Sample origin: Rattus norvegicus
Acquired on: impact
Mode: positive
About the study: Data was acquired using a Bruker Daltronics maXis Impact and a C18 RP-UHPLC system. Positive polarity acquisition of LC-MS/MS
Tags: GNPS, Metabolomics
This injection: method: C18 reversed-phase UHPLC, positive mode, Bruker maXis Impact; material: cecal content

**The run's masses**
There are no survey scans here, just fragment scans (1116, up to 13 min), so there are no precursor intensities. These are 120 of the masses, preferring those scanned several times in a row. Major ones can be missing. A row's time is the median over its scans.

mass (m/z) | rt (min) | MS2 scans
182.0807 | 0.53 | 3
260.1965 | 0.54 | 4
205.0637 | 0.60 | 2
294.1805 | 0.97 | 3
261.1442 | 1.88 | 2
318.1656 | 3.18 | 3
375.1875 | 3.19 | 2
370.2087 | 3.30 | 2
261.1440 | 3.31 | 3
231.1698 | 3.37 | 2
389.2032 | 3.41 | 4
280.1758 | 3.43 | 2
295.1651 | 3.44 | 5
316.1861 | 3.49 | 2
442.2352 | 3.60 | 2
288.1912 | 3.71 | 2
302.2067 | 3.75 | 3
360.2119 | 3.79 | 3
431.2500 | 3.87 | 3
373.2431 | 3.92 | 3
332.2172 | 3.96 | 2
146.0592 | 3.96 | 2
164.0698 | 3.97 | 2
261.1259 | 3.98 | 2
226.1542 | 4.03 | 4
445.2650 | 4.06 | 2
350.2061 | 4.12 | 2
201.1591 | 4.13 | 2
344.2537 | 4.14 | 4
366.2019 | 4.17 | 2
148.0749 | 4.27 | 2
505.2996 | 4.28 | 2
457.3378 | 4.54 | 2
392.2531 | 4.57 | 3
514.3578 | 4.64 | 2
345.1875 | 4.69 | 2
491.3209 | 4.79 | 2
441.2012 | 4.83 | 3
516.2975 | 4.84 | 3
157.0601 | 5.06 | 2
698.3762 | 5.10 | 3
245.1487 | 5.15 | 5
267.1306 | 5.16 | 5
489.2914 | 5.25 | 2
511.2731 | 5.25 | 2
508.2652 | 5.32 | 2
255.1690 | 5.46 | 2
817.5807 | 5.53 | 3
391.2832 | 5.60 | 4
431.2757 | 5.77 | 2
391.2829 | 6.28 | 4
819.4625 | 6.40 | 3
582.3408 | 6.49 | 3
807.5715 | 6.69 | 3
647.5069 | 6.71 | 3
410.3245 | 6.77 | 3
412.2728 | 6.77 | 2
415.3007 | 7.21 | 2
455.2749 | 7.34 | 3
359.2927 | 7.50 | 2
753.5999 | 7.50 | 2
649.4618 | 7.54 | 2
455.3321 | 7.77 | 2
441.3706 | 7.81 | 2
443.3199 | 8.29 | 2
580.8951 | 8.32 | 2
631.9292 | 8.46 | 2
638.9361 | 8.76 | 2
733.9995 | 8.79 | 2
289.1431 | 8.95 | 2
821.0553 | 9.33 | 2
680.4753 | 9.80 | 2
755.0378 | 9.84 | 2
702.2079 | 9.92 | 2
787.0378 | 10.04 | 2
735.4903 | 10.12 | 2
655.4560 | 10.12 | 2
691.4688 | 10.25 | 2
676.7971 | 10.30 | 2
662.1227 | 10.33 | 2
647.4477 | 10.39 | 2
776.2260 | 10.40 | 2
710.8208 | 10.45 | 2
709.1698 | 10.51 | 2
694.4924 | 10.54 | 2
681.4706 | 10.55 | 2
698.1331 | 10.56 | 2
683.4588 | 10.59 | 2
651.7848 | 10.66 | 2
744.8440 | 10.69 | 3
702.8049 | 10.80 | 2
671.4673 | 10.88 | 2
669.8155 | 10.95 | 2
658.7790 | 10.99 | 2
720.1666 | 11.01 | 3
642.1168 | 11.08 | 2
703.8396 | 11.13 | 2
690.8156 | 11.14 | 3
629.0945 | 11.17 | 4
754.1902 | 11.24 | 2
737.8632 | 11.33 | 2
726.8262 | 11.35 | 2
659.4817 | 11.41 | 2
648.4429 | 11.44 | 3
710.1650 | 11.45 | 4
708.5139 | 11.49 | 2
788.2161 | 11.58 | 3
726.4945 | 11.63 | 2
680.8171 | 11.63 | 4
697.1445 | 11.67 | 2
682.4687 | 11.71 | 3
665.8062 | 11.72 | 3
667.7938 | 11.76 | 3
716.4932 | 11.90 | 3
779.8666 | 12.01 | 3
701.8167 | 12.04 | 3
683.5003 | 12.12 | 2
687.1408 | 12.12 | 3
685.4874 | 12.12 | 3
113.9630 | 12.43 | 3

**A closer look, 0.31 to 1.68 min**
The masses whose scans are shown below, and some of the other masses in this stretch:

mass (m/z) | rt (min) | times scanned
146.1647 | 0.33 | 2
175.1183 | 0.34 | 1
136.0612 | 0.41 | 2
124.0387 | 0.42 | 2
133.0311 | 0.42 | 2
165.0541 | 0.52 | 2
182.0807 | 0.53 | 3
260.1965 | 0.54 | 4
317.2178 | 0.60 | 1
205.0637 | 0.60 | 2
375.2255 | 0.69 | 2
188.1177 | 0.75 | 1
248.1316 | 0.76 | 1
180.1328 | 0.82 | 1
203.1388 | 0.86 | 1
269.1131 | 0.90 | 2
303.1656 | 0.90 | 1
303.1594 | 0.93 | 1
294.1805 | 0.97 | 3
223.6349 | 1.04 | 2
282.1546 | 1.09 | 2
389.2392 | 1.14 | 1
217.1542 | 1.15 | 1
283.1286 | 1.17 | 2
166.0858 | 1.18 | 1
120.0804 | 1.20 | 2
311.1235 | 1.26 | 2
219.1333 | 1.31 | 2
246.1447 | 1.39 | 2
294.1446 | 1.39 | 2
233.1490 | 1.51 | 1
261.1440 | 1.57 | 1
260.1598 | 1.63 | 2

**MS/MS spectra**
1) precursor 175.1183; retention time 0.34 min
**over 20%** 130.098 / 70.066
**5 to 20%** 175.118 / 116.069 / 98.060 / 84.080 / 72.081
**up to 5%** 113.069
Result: Likely Arginine, NC(N)=NCCCC(N)C(=O)O (C6H14N4O2, [M+H]+). Estimated probability 0.84.
Candidates for C6H14N4O2 [M+H]+, with the chance of each: Arginine, NC(N)=NCCCC(N)C(=O)O 0.84 | other 0.16
Fragment ions: 175.118 precursor | 130.098 C5H12N3O+ (loss of CH3NO) | 116.069 C5H10NO2+ (loss of CH5N3) | 98.060 C5H8NO+ (loss of CH7N3O) | 84.080 C5H10N+ (loss of CH5N3O2) | 72.081 C4H10N+ (loss of C2H5N3O2) | 70.066 C4H8N+ (loss of C2H7N3O2)

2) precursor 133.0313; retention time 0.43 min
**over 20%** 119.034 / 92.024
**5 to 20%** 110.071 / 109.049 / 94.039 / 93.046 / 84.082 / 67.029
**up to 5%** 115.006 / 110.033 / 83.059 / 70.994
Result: Best ion formula, uncertain: C5H9O2S+. Another ion of the same compound would help confirm this. Some main peaks are unassigned, so the spectrum may be mixed.

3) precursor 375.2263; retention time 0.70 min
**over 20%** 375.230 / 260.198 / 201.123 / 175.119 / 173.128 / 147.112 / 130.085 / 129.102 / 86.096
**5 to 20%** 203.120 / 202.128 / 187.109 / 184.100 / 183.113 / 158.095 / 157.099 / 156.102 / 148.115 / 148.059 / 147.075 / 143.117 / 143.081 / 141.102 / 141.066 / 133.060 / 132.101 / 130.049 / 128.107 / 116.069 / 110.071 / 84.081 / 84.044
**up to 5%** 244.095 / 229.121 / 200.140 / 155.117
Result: Low-mass fragments fit 158.095 C11H12N+, 156.102 C8H14NO2+, 147.112 C6H15N2O2+, 147.075 C5H11N2O3+, 143.081 C6H11N2O2+, 141.102 C7H13N2O+, 130.049 C5H8NO3+, 128.107 C7H14NO+, 86.096 C5H12N+, 84.081 C5H10N+, 84.044 C4H6NO+. Tentative formulas, best first: C21H31N2O4+ 0.49.

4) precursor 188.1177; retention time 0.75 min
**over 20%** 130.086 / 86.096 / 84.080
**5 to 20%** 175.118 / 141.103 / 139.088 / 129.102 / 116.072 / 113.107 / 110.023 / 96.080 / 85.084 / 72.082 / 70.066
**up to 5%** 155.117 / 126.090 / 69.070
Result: Low-mass fragments fit 141.103 C7H13N2O+, 96.080 C6H10N+, 86.096 C5H12N+, 84.080 C5H10N+, 70.066 C4H8N+.

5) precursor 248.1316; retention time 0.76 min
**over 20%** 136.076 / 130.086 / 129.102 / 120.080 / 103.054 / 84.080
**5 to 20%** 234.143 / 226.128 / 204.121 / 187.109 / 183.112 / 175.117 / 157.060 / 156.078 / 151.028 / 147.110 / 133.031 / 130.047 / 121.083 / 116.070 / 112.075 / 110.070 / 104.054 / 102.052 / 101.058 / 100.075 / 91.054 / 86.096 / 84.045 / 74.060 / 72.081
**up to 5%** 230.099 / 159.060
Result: Best ion formula, uncertain: C11H22NO3S+. This spectrum alone may not be enough to confirm it. Estimated probability 0.71.
Fragment ions: 136.076 C8H10NO+ | 133.031 C5H9O2S+ (loss of C6H13NO) | 130.086 C6H12NO2+ (loss of C5H10OS) | 120.080 C8H10N+ | 116.070 C5H10NO2+ (loss of C6H12OS) | 112.075 C6H10NO+ (loss of C5H12O2S) | 103.054 C8H7+ | 101.058 C5H9O2+ (loss of C6H13NOS) | 100.075 C5H10NO+ (loss of C6H12O2S) | 91.054 C7H7+ | 86.096 C5H12N+ (loss of C6H10O3S) | 84.080 C5H10N+ (loss of C6H12O3S) | 84.045 C4H6NO+ (loss of C7H16O2S) | 74.060 C3H8NO+ (loss of C8H14O2S) | 72.081 C4H10N+ (loss of C7H12O3S)

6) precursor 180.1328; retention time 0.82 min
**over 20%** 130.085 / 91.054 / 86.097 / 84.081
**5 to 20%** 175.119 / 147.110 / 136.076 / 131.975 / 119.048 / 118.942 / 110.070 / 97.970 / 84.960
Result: Not annotated.

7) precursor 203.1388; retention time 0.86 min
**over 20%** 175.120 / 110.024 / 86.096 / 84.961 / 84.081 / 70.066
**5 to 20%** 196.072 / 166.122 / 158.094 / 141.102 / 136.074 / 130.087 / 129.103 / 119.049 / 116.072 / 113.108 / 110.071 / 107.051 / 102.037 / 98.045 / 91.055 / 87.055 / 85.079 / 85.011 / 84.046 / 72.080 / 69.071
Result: Ion C9H19N2O3+, likely [M+H]+ of C9H18N2O3; structure open. Estimated probability 0.79.
Fragment ions: 141.102 C7H13N2O+ (loss of C2H6O2) | 136.074 C8H10NO+ | 130.087 C6H12NO2+ (loss of C3H7NO) | 129.103 C6H13N2O+ (loss of C3H6O2) | 113.108 C6H13N2+ (loss of C3H6O3) | 110.024 C5H4NO2+ | 91.055 C7H7+ | 87.055 C3H7N2O+ (loss of C6H12O2) | 86.096 C5H12N+ (loss of C4H7NO3) | 84.081 C5H10N+ (loss of C4H9NO3) | 72.080 C4H10N+ (loss of C5H9NO3)

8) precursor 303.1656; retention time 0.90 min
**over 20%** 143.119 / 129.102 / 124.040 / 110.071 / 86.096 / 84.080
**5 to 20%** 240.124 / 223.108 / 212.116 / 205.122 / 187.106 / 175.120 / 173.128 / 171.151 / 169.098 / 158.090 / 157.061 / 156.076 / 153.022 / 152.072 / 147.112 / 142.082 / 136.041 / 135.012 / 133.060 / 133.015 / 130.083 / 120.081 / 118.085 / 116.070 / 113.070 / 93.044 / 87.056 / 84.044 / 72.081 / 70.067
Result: Best ion formula, uncertain: C12H23N4O5+. This spectrum alone may not be enough to confirm it. Estimated probability 0.70.
Candidates for C12H22N4O5 [M+H]+, with the chance of each: Gly-Val-Gln, CC(C)C(NC(=O)CN)C(=O)NC(CCC(N)=O)C(=O)O 0.21 | Val-Gly-Gln, CC(C)C(N)C(=O)NCC(=O)NC(CCC(N)=O)C(=O)O 0.03 | other 0.76
Fragment ions: 187.106 C8H15N2O3+ (loss of C4H8N2O2) | 173.128 C8H17N2O2+ (loss of C4H6N2O3) | 156.076 C6H10N3O2+ (loss of C6H13NO3) | 147.112 C6H15N2O2+ (loss of C6H8N2O3) | 133.060 C4H9N2O3+ (loss of C8H14N2O2) | 129.102 C6H13N2O+ (loss of C6H10N2O4) | 124.040 C6H6NO2+ (loss of C6H17N3O3) | 120.081 C8H10N+ (loss of C4H13N3O5) | 118.085 C5H12NO2+ (loss of C7H11N3O3) | 116.070 C5H10NO2+ (loss of C7H13N3O3) | 113.070 C5H9N2O+ (loss of C7H14N2O4) | 110.071 C5H8N3+ (loss of C7H15NO5) | 93.044 C5H5N2+ | 87.056 C3H7N2O+ | 86.096 C5H12N+ | 84.080 C5H10N+ | 84.044 C4H6NO+ | 72.081 C4H10N+

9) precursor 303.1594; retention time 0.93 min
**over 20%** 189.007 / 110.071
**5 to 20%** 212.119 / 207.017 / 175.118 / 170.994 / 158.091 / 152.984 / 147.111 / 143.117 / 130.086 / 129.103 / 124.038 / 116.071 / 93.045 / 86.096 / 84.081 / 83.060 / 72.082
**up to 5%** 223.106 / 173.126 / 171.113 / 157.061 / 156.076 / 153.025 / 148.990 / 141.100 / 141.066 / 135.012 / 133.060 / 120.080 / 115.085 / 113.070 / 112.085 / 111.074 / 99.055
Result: Low-mass fragments fit 130.086 C6H12NO2+, 116.071 C5H10NO2+, 93.045 C5H5N2+, 86.096 C5H12N+, 84.081 C5H10N+, 83.060 C4H7N2+.

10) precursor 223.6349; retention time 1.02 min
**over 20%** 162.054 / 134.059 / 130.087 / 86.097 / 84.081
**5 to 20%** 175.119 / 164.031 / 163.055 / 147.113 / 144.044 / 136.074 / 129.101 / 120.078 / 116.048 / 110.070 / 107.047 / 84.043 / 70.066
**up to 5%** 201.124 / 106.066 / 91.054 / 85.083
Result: No annotation.

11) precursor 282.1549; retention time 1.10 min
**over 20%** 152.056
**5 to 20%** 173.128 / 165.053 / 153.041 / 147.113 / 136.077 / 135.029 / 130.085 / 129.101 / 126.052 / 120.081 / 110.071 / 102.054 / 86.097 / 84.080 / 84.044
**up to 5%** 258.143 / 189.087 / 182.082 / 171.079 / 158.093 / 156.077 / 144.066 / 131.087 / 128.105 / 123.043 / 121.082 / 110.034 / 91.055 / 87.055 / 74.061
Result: Low-mass fragments fit 102.054 C4H8NO2+, 86.097 C5H12N+, 84.080 C5H10N+.

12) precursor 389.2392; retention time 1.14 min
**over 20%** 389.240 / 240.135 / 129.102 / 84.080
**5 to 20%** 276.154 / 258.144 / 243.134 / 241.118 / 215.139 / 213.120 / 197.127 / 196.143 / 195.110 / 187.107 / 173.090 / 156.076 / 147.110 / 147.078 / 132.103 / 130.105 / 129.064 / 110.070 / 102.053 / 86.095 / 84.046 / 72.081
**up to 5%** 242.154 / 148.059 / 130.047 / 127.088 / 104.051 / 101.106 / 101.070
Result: Ion C17H33N4O6+, likely [M+H]+ of C17H32N4O6; structure open. Estimated probability 0.97.
Candidates for C17H32N4O6 [M+H]+, with the chance of each: Lys-Glu-Ile, CCC(C)C(NC(=O)C(CCC(=O)O)NC(=O)C(N)CCCCN)C(=O)O 0.08 | Lys-Glu-Leu, CC(C)CC(NC(=O)C(CCC(=O)O)NC(=O)C(N)CCCCN)C(=O)O 0.08 | other 0.84
Fragment ions: 389.240 precursor | 276.154 C11H22N3O5+ (loss of C6H11NO) | 258.144 C11H20N3O4+ (loss of C6H13NO2) | 243.134 C11H19N2O4+ (loss of C6H14N2O2) | 242.154 C16H20NO+ | 241.118 C11H17N2O4+ (loss of C6H16N2O2) | 215.139 C10H19N2O3+ (loss of C7H14N2O3) | 213.120 C5H17N4O5+ (loss of C12H16O) | 197.127 C10H17N2O2+ (loss of C7H16N2O4) | 196.143 C10H18N3O+ (loss of C7H15NO5) | 187.107 C8H15N2O3+ | 173.090 C7H13N2O3+ | 156.076 C6H10N3O2+ | 129.102 C6H13N2O+ | 129.064 C5H9N2O2+ | 110.070 C5H8N3+ | 101.070 C4H9N2O+ | 86.095 C5H12N+ | 84.080 C5H10N+ | 72.081 C4H10N+

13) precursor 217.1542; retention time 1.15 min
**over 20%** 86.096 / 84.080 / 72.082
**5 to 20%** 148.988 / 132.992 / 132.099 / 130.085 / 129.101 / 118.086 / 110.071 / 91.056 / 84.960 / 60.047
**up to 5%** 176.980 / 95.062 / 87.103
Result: Best ion formula, uncertain: C10H21N2O3+. This spectrum alone may not be enough to confirm it. Estimated probability 0.79.
Fragment ions: 129.101 C6H13N2O+ (loss of C4H8O2) | 118.086 C5H12NO2+ (loss of C5H9NO) | 86.096 C5H12N+ (loss of C5H9NO3) | 84.080 C5H10N+ (loss of C5H11NO3)

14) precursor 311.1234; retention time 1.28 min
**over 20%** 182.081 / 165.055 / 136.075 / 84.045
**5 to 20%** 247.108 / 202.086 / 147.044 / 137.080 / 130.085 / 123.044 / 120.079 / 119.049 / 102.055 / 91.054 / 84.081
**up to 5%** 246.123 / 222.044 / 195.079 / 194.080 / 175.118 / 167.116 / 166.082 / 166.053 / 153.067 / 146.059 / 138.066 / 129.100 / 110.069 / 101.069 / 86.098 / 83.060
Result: [M+H]+ of C14H18N2O6; best candidate, uncertain: Glutamyltyrosine, NC(CCC(=O)NC(Cc1ccc(O)cc1)C(=O)O)C(=O)O. Estimated probability 0.68.
Candidates for C14H18N2O6 [M+H]+, with the chance of each: Glutamyltyrosine, NC(CCC(=O)NC(Cc1ccc(O)cc1)C(=O)O)C(=O)O 0.68 | other 0.32
Fragment ions: 247.108 C13H15N2O3+ (loss of CH2O2 + H2O) | 202.086 C12H12NO2+ (loss of C2H7NO4) | 182.081 C9H12NO3+ (loss of C5H7NO3) | 165.055 C9H9O3+ (loss of C5H10N2O3) | 147.044 C9H7O2+ (loss of C5H12N2O4) | 146.059 C9H8NO+ (loss of C5H11NO5) | 136.075 C8H10NO+ (loss of C6H9NO5) | 130.085 C6H12NO2+ (loss of C8H7NO4) | 123.044 C7H7O2+ (loss of C7H12N2O4) | 120.079 C8H10N+ (loss of C6H9NO6) | 119.049 C8H7O+ (loss of C6H12N2O5) | 102.055 C4H8NO2+ | 91.054 C7H7+ | 84.081 C5H10N+ | 83.060 C4H7N2+

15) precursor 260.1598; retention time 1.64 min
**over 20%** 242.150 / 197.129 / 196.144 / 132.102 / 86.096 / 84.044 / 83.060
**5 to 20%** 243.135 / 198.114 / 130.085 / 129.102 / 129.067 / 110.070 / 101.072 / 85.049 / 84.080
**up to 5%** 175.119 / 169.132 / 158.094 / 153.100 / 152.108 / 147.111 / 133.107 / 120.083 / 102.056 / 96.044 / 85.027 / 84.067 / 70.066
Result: Tentatively Gln-Leu, CC(C)CC(NC(=O)C(N)CCC(N)=O)C(=O)O or a related isomer (C11H21N3O4, [M+H]+). Estimated probability 0.54.
Fragment ions: 242.150 C11H20N3O3+ (loss of H2O) | 197.129 C10H17N2O2+ (loss of CH5NO2) | 196.144 C10H18N3O+ (loss of CH2O2 + H2O) | 132.102 C6H14NO2+ (loss of C5H8N2O2) | 130.085 C6H12NO2+ (loss of C5H10N2O2) | 129.102 C6H13N2O+ (loss of C5H9NO3) | 110.070 C5H8N3+ (loss of C6H14O4) | 86.096 C5H12N+ (loss of C6H10N2O4) | 84.080 C5H10N+ (loss of C6H12N2O4) | 84.044 C4H6NO+ (loss of C7H16N2O3) | 83.060 C4H7N2+ (loss of C7H15NO4)

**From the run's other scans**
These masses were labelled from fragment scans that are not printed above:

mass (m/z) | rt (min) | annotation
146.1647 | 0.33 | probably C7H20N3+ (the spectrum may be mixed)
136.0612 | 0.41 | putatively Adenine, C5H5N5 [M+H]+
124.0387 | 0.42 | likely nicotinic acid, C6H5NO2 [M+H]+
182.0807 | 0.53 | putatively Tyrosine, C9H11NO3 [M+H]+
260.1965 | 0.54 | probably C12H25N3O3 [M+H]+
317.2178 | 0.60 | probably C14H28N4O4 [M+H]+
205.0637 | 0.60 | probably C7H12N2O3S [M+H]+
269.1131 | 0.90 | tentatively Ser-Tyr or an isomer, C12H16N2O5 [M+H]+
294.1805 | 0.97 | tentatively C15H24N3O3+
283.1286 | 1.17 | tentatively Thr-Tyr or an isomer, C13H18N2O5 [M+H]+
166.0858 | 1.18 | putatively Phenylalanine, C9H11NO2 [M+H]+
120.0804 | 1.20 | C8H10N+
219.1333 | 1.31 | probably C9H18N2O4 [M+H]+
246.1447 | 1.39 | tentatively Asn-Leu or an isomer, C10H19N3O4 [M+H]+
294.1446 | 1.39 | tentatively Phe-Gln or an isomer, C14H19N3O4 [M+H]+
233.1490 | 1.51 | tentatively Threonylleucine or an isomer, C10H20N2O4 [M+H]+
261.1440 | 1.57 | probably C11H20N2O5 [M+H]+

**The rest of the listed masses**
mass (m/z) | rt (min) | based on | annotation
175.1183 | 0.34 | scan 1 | likely Arginine, C6H14N4O2 [M+H]+
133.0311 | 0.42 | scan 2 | tentatively C5H9O2S+ (the spectrum may be mixed)
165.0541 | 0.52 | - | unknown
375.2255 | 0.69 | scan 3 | unknown
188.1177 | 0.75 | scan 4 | unknown
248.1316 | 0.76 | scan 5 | tentatively C11H22NO3S+
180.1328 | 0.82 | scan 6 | unknown
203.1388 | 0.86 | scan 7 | probably C9H18N2O3 [M+H]+
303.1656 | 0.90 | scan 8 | tentatively C12H23N4O5+
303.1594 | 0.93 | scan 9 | unknown
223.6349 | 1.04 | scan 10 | unknown
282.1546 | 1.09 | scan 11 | unknown
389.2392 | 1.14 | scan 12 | probably C17H32N4O6 [M+H]+
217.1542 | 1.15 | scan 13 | tentatively C10H21N2O3+
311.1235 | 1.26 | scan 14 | tentatively Glutamyltyrosine, C14H18N2O6 [M+H]+
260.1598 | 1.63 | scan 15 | tentatively Gln-Leu or an isomer, C11H21N3O4 [M+H]+